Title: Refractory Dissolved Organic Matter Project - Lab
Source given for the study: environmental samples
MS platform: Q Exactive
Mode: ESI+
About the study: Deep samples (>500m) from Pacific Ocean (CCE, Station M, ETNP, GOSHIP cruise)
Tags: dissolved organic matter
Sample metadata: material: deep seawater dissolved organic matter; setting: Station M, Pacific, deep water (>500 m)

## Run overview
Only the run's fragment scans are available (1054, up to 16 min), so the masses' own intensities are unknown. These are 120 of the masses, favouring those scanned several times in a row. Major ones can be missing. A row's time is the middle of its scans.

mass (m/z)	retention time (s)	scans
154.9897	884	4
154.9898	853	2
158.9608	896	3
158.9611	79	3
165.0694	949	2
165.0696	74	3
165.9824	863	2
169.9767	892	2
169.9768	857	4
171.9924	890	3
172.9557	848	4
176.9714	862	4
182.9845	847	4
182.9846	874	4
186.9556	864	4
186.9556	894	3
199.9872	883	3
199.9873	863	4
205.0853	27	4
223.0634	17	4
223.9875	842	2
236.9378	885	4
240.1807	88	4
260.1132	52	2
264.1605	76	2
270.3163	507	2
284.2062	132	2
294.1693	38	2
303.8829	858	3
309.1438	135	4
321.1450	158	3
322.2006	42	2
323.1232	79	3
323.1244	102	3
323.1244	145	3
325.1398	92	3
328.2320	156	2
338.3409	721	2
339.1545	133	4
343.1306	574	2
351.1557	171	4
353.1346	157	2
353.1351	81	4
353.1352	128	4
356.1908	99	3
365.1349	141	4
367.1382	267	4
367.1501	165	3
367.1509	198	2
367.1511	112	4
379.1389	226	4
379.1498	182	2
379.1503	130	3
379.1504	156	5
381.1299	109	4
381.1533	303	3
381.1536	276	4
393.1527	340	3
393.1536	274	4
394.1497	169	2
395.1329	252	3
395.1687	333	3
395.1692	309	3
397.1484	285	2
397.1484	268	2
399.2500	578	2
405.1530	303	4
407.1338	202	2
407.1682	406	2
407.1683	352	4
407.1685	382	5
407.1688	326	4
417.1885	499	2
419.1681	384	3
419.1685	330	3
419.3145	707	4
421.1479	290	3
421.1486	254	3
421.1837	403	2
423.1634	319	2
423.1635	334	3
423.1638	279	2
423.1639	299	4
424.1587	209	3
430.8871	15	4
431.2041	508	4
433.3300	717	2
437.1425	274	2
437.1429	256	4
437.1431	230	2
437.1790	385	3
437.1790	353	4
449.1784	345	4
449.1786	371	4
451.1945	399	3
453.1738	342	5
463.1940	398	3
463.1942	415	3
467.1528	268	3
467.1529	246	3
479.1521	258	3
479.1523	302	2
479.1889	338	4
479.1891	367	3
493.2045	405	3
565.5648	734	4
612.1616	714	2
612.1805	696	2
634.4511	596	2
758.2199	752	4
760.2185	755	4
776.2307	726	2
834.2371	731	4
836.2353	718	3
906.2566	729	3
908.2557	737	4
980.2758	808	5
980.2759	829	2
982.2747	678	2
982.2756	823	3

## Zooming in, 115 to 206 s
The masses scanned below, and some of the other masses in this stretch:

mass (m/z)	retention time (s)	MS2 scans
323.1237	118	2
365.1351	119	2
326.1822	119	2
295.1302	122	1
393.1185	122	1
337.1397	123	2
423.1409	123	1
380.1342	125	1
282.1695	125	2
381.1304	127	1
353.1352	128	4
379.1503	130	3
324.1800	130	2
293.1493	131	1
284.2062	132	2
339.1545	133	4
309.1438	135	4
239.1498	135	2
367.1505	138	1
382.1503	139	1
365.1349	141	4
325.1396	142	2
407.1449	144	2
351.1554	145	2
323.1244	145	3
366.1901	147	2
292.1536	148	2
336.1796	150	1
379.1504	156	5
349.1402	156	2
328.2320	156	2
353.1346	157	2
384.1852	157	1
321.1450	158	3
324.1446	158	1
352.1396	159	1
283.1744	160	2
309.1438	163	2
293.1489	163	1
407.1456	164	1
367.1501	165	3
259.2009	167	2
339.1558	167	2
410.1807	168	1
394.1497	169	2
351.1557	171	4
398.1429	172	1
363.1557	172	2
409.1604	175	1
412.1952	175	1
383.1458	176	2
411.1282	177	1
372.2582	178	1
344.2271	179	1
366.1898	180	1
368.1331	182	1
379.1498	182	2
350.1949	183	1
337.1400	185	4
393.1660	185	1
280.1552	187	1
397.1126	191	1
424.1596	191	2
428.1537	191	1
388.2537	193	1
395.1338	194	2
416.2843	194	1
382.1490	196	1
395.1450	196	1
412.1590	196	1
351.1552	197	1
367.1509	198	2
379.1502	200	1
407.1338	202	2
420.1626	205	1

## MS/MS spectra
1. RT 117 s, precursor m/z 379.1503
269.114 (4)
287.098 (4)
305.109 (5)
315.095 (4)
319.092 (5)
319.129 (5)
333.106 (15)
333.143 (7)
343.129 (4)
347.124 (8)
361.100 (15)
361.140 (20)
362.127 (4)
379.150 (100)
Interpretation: Losses from the precursor: H2O to 361.140, CH4O to 347.124, 2 H2O to 343.129, C2H4O2 to 319.129. Formula: undetermined. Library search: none.

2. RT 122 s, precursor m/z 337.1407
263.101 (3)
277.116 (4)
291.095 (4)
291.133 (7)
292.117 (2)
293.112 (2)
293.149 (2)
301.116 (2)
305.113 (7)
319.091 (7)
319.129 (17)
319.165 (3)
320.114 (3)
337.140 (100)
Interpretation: Losses from the precursor: NH3 to 320.114, H2O to 319.129, CH4O to 305.113. Formula: undetermined. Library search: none.

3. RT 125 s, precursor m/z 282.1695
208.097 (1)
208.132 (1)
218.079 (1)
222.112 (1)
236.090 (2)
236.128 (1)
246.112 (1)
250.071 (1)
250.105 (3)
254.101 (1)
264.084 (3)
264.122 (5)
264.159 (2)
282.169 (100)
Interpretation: Ion formula C15H24NO4+; adduct and structure open. A better scan would help confirm this.

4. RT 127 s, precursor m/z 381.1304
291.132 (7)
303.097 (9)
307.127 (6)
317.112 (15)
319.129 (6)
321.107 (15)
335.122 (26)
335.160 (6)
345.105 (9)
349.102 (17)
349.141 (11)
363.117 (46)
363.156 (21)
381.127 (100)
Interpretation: Tentative composition C20H22NaO6+. A better scan would help confirm this.

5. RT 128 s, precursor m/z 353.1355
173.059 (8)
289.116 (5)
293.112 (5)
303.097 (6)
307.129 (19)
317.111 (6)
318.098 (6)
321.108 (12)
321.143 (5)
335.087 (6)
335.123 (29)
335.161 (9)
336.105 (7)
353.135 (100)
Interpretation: Losses from the precursor: H2O to 335.123, CH4O to 321.108, H2O + NH3 to 318.098, CH2O2 to 307.129. Formula: undetermined. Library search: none.

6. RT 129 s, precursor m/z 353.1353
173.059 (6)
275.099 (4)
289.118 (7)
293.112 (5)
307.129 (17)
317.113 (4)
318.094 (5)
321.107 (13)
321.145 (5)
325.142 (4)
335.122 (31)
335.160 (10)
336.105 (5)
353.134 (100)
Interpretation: Losses from the precursor: 2 H2O to 317.113, CH2O2 to 307.129, CH2O2 + H2O to 289.118. Formula: undetermined. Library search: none.

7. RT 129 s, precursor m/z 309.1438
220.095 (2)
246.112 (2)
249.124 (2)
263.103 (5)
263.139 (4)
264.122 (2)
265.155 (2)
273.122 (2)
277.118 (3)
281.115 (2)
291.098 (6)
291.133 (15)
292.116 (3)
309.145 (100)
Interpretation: Losses from the precursor: NH3 to 292.116, H2O to 291.133, CH4O to 277.118, CH2O2 to 263.139. Formula: undetermined. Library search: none.

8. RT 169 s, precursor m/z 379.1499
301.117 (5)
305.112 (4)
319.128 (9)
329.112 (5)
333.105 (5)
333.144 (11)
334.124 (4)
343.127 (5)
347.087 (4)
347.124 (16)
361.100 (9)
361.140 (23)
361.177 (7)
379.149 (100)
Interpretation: Tentative composition C21H24NaO5+. A better scan would help confirm this.

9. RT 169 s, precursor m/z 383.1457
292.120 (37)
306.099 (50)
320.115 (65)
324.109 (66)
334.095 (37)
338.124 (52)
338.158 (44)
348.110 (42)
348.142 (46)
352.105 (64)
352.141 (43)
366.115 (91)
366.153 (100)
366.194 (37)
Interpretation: Losses from the precursor: CH3NO to 338.124. Formula: undetermined. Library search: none.

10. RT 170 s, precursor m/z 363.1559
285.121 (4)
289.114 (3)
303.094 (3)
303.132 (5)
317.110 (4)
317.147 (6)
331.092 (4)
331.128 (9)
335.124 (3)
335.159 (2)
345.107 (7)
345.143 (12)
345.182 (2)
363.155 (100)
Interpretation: Losses from the precursor: C2H4 to 335.124, CH4O to 331.128. Formula: undetermined. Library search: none.

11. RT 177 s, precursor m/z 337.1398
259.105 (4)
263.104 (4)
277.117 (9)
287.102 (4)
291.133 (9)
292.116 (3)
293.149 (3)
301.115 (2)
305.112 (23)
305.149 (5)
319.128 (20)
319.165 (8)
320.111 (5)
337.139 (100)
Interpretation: Tentative composition C16H21N2O6+. (p = 0.81).
Peaks:
  337.139: C16H21N2O6+ (precursor)
  320.111: C16H18NO6+ (loss of NH3)
  319.128: C16H19N2O5+ (loss of H2O)
  305.112: C15H17N2O5+ (loss of CH4O)
  293.149: C15H21N2O4+ (loss of CO2)
  292.116: C15H18NO5+ (loss of CH3NO)
  291.133: C15H19N2O4+ (loss of CH2O2)
  287.102: C15H15N2O4+
  277.117: C14H17N2O4+ (loss of C2H4O2)

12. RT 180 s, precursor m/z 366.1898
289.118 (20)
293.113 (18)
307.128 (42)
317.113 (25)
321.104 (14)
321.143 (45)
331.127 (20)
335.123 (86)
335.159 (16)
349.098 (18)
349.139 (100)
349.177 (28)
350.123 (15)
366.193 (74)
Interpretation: Formula: undetermined. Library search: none.

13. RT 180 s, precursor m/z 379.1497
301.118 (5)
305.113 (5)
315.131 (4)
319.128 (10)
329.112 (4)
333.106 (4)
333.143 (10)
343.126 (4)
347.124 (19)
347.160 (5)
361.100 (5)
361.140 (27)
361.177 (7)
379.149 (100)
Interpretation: Ion C21H24NaO5+, likely [M+Na]+ of C21H24O5; structure open. A better scan would help confirm this. (p = 0.73).
Peaks:
  379.149: C21H24NaO5+ (precursor)
  361.140: C21H22NaO4+ (loss of H2O)
  347.124: C20H20NaO4+ (loss of CH4O)
  319.128: C19H20NaO3+ (loss of C2H4O2)
  305.113: C18H18NaO3+ (loss of C3H6O2)
  301.118: C19H18NaO2+ (loss of C2H6O3)

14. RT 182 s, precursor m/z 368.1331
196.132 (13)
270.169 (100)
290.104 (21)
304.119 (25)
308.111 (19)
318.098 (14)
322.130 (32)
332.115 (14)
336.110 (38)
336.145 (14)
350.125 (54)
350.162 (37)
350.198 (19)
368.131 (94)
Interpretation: Tentative composition C17H22NO8+. This spectrum alone may not be enough to confirm it.

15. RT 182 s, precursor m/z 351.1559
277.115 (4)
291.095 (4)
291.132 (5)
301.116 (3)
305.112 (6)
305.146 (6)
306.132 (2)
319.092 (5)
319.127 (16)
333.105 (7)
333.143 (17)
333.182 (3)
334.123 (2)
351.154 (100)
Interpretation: Ion formula C20H24NaO4+; adduct and structure open. A better scan would help confirm this.

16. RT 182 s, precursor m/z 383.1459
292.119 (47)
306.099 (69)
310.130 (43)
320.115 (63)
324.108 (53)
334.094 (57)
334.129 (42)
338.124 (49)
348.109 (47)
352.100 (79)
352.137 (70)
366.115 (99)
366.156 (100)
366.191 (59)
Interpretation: Losses from the precursor: H2O + NH3 to 348.109, CH3NO to 338.124. Formula: undetermined. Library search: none.

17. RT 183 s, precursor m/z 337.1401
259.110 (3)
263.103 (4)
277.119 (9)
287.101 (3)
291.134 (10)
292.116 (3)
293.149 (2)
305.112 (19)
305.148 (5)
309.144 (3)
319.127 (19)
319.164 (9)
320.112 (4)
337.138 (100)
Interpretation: Tentative composition C16H21N2O6+. (p = 0.81).
Peaks:
  337.138: C16H21N2O6+ (precursor)
  320.112: C16H18NO6+ (loss of NH3)
  319.127: C16H19N2O5+ (loss of H2O)
  309.144: C15H21N2O5+ (loss of CO)
  305.112: C15H17N2O5+ (loss of CH4O)
  293.149: C15H21N2O4+ (loss of CO2)
  292.116: C15H18NO5+ (loss of CH3NO)
  287.101: C15H15N2O4+

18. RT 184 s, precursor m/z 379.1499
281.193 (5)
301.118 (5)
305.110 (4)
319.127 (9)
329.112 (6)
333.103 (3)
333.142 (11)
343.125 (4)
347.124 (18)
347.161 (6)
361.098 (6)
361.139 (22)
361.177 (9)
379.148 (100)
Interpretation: Tentative composition C21H24NaO5+. A better scan would help confirm this.

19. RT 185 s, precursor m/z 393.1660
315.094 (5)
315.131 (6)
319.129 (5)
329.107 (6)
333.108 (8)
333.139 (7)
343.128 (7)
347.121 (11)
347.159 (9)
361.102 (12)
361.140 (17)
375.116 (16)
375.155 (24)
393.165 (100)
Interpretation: Tentative composition C22H26NaO5+. A better scan would help confirm this.

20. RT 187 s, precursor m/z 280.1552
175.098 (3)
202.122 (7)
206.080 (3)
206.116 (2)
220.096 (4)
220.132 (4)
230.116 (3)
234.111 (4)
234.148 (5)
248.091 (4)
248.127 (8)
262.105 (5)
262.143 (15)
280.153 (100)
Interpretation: Formula: undetermined. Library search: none.

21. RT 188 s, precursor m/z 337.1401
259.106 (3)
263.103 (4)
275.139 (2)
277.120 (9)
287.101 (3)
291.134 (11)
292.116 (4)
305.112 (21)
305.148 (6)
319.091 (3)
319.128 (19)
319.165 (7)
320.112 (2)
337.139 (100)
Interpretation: Tentative composition C16H21N2O6+. (p = 0.81).
Peaks:
  337.139: C16H21N2O6+ (precursor)
  320.112: C16H18NO6+ (loss of NH3)
  319.128: C16H19N2O5+ (loss of H2O)
  305.112: C15H17N2O5+ (loss of CH4O)
  292.116: C15H18NO5+ (loss of CH3NO)
  287.101: C15H15N2O4+
  275.139: C15H19N2O3+ (loss of CH2O3)
  259.106: C14H15N2O3+ (loss of C2H6O3)

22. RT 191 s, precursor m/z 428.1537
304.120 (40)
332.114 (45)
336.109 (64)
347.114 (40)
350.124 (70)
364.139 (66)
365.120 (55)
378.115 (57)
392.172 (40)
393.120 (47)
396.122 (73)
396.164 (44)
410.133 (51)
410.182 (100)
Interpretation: Tentative composition C19H26NO10+. This spectrum alone may not be enough to confirm it.

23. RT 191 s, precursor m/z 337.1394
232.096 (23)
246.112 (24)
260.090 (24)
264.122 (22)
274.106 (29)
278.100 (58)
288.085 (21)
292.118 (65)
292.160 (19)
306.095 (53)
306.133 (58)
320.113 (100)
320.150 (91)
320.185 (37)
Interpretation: Probably not a sample metabolite as such: calcium adduct ion, CaC13H26N2O4Na+. (p = 0.66)

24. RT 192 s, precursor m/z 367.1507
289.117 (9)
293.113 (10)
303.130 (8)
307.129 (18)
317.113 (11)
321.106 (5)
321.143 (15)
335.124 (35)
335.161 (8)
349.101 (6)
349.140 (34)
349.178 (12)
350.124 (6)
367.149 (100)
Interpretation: Tentative composition C20H24NaO5+. A better scan would help confirm this. (p = 0.84).
Peaks:
  367.149: C20H24NaO5+ (precursor)
  349.140: C20H22NaO4+ (loss of H2O)
  335.124: C19H20NaO4+ (loss of CH4O)
  307.129: C18H20NaO3+ (loss of C2H4O2)
  293.113: C17H18NaO3+ (loss of C3H6O2)

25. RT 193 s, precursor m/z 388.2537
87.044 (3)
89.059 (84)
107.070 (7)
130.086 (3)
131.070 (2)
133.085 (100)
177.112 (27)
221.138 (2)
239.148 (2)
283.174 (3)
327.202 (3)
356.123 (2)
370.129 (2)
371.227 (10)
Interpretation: [M+NH4]+ of C16H34O9, probably Octaethylene glycol, OCCOCCOCCOCCOCCOCCOCCOCCO. (p = 0.89). Likely class: Organooxygen compounds.
Structure candidates for C16H34O9 [M+NH4]+, most likely first:
  0.89 Octaethylene glycol, OCCOCCOCCOCCOCCOCCOCCOCCO
  0.11 none of these
Peaks:
  371.227: C16H35O9+ (loss of NH3)
  177.112: C8H17O4+ from *CCOCCOCCOCCO
  133.085: C6H13O3+ from *CCOCCOCCO
  107.070: C4H11O3+ from *OCCOCCO
  89.059: C4H9O2+ from *CCOCCO

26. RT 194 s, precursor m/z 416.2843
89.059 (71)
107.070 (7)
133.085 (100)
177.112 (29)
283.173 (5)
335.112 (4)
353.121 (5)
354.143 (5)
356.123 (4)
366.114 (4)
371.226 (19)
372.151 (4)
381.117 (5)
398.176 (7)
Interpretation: Ion C18H42NO9+, likely [M+NH4]+ of C18H38O9; structure open. (p = 0.80). Likely class: Organooxygen compounds.
Structure candidates for C18H38O9 [M+NH4]+, most likely first:
  0.41 3,6,9,12,15,18,21,24-octaoxahexacosan-1-ol, CCOCCOCCOCCOCCOCCOCCOCCOCCO
  0.59 none of these
Peaks:
  371.226: C16H35O9+ (loss of C2H7N)
  177.112: C8H17O4+
  133.085: C6H13O3+
  107.070: C4H11O3+
  89.059: C4H9O2+

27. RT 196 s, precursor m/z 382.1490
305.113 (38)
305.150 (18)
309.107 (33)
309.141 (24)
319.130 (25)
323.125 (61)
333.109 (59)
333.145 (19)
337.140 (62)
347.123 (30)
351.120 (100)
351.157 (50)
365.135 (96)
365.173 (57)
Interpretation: Reads as metal adduct ion. (p = 0.73)

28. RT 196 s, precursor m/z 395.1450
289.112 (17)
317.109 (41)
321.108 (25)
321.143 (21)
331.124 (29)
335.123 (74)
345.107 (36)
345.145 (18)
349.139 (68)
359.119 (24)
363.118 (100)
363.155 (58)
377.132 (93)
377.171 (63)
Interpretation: Losses from the precursor: CH4O to 363.118, CH2O2 to 349.139, C2H4O2 to 335.123, C2H2O3 to 321.143. Formula: undetermined. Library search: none.

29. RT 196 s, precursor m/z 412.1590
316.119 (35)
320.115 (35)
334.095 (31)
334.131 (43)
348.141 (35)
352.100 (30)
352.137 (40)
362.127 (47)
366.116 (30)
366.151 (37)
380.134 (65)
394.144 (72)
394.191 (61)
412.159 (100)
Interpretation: Tentative composition C19H26NO9+. A better scan would help confirm this.

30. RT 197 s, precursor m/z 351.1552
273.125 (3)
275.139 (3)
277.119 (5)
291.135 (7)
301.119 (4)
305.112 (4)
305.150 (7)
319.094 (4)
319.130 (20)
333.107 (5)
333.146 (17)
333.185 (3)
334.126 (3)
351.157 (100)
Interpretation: Tentative composition C20H24NaO4+. A better scan would help confirm this. (p = 0.87).
Peaks:
  351.157: C20H24NaO4+ (precursor)
  319.130: C19H20NaO3+ (loss of CH4O)
  305.150: C19H22NaO2+ (loss of CH2O2)
  291.135: C18H20NaO2+ (loss of C2H4O2)
  277.119: C17H18NaO2+ (loss of C3H6O2)
  275.139: C18H20NaO+ (loss of C2H4O3)
  273.125: C20H17O+

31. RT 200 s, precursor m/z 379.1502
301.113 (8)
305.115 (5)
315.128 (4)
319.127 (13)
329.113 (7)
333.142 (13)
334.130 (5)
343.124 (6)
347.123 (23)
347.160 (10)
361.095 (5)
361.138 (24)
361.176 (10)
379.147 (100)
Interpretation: Losses from the precursor: CH4O to 347.123. Formula: undetermined. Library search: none.

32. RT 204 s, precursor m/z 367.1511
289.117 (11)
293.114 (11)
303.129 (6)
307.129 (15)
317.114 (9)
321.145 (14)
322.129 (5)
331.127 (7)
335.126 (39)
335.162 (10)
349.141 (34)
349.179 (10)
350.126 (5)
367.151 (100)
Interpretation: Losses from the precursor: H2O to 349.141, CH3NO to 322.129, CH2O2 to 321.145, C2H4O2 to 307.129. Formula: undetermined. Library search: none.

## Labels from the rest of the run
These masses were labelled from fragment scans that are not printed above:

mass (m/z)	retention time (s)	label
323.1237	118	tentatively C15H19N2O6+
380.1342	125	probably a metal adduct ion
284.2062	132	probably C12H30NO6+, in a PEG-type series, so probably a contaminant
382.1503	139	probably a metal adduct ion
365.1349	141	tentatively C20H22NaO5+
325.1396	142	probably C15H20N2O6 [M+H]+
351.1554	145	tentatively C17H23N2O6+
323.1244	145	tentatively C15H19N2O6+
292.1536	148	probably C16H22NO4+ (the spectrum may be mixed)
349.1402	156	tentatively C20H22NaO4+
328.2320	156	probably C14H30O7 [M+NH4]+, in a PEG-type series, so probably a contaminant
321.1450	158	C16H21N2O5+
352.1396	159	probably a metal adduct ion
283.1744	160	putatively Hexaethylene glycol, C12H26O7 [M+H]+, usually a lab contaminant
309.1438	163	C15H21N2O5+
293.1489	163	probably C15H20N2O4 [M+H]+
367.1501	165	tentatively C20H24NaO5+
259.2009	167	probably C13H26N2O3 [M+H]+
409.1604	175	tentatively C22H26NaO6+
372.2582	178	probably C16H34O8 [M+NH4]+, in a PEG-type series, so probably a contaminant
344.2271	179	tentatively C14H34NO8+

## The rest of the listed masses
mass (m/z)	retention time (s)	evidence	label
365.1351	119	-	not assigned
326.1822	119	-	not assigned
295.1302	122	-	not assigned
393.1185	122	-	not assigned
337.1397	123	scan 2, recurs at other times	not assigned (perhaps background, or a peak's tail)
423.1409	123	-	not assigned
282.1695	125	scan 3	probably C15H24NO4+
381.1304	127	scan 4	tentatively C20H22NaO6+
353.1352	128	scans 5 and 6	not assigned
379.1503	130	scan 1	not assigned
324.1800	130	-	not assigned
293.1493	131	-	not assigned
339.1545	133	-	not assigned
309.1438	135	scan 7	not assigned
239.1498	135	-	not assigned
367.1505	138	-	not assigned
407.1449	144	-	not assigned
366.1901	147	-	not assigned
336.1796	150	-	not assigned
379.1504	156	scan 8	tentatively C21H24NaO5+
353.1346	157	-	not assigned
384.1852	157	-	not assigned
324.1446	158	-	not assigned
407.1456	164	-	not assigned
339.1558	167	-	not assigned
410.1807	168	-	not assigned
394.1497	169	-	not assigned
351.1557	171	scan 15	probably C20H24NaO4+
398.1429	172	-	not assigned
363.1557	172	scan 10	not assigned
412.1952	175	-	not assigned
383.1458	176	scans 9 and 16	not assigned
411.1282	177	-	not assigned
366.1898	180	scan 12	not assigned
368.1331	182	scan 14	tentatively C17H22NO8+
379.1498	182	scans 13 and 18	probably C21H24O5 [M+Na]+
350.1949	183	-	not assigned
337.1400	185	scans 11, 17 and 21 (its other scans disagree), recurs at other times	tentatively C16H21N2O6+ (perhaps background, or a peak's tail)
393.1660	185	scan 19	tentatively C22H26NaO5+
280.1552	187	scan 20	not assigned
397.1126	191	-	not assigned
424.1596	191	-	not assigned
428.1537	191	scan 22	tentatively C19H26NO10+
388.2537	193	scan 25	likely Octaethylene glycol, C16H34O9 [M+NH4]+, usually a lab contaminant
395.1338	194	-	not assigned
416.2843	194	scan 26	probably C18H38O9 [M+NH4]+, in a PEG-type series, so probably a contaminant
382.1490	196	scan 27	probably a metal adduct ion
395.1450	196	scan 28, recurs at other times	not assigned (perhaps background, or a peak's tail)
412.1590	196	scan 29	tentatively C19H26NO9+
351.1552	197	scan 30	tentatively C20H24NaO4+
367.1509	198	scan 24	tentatively C20H24NaO5+
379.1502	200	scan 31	not assigned
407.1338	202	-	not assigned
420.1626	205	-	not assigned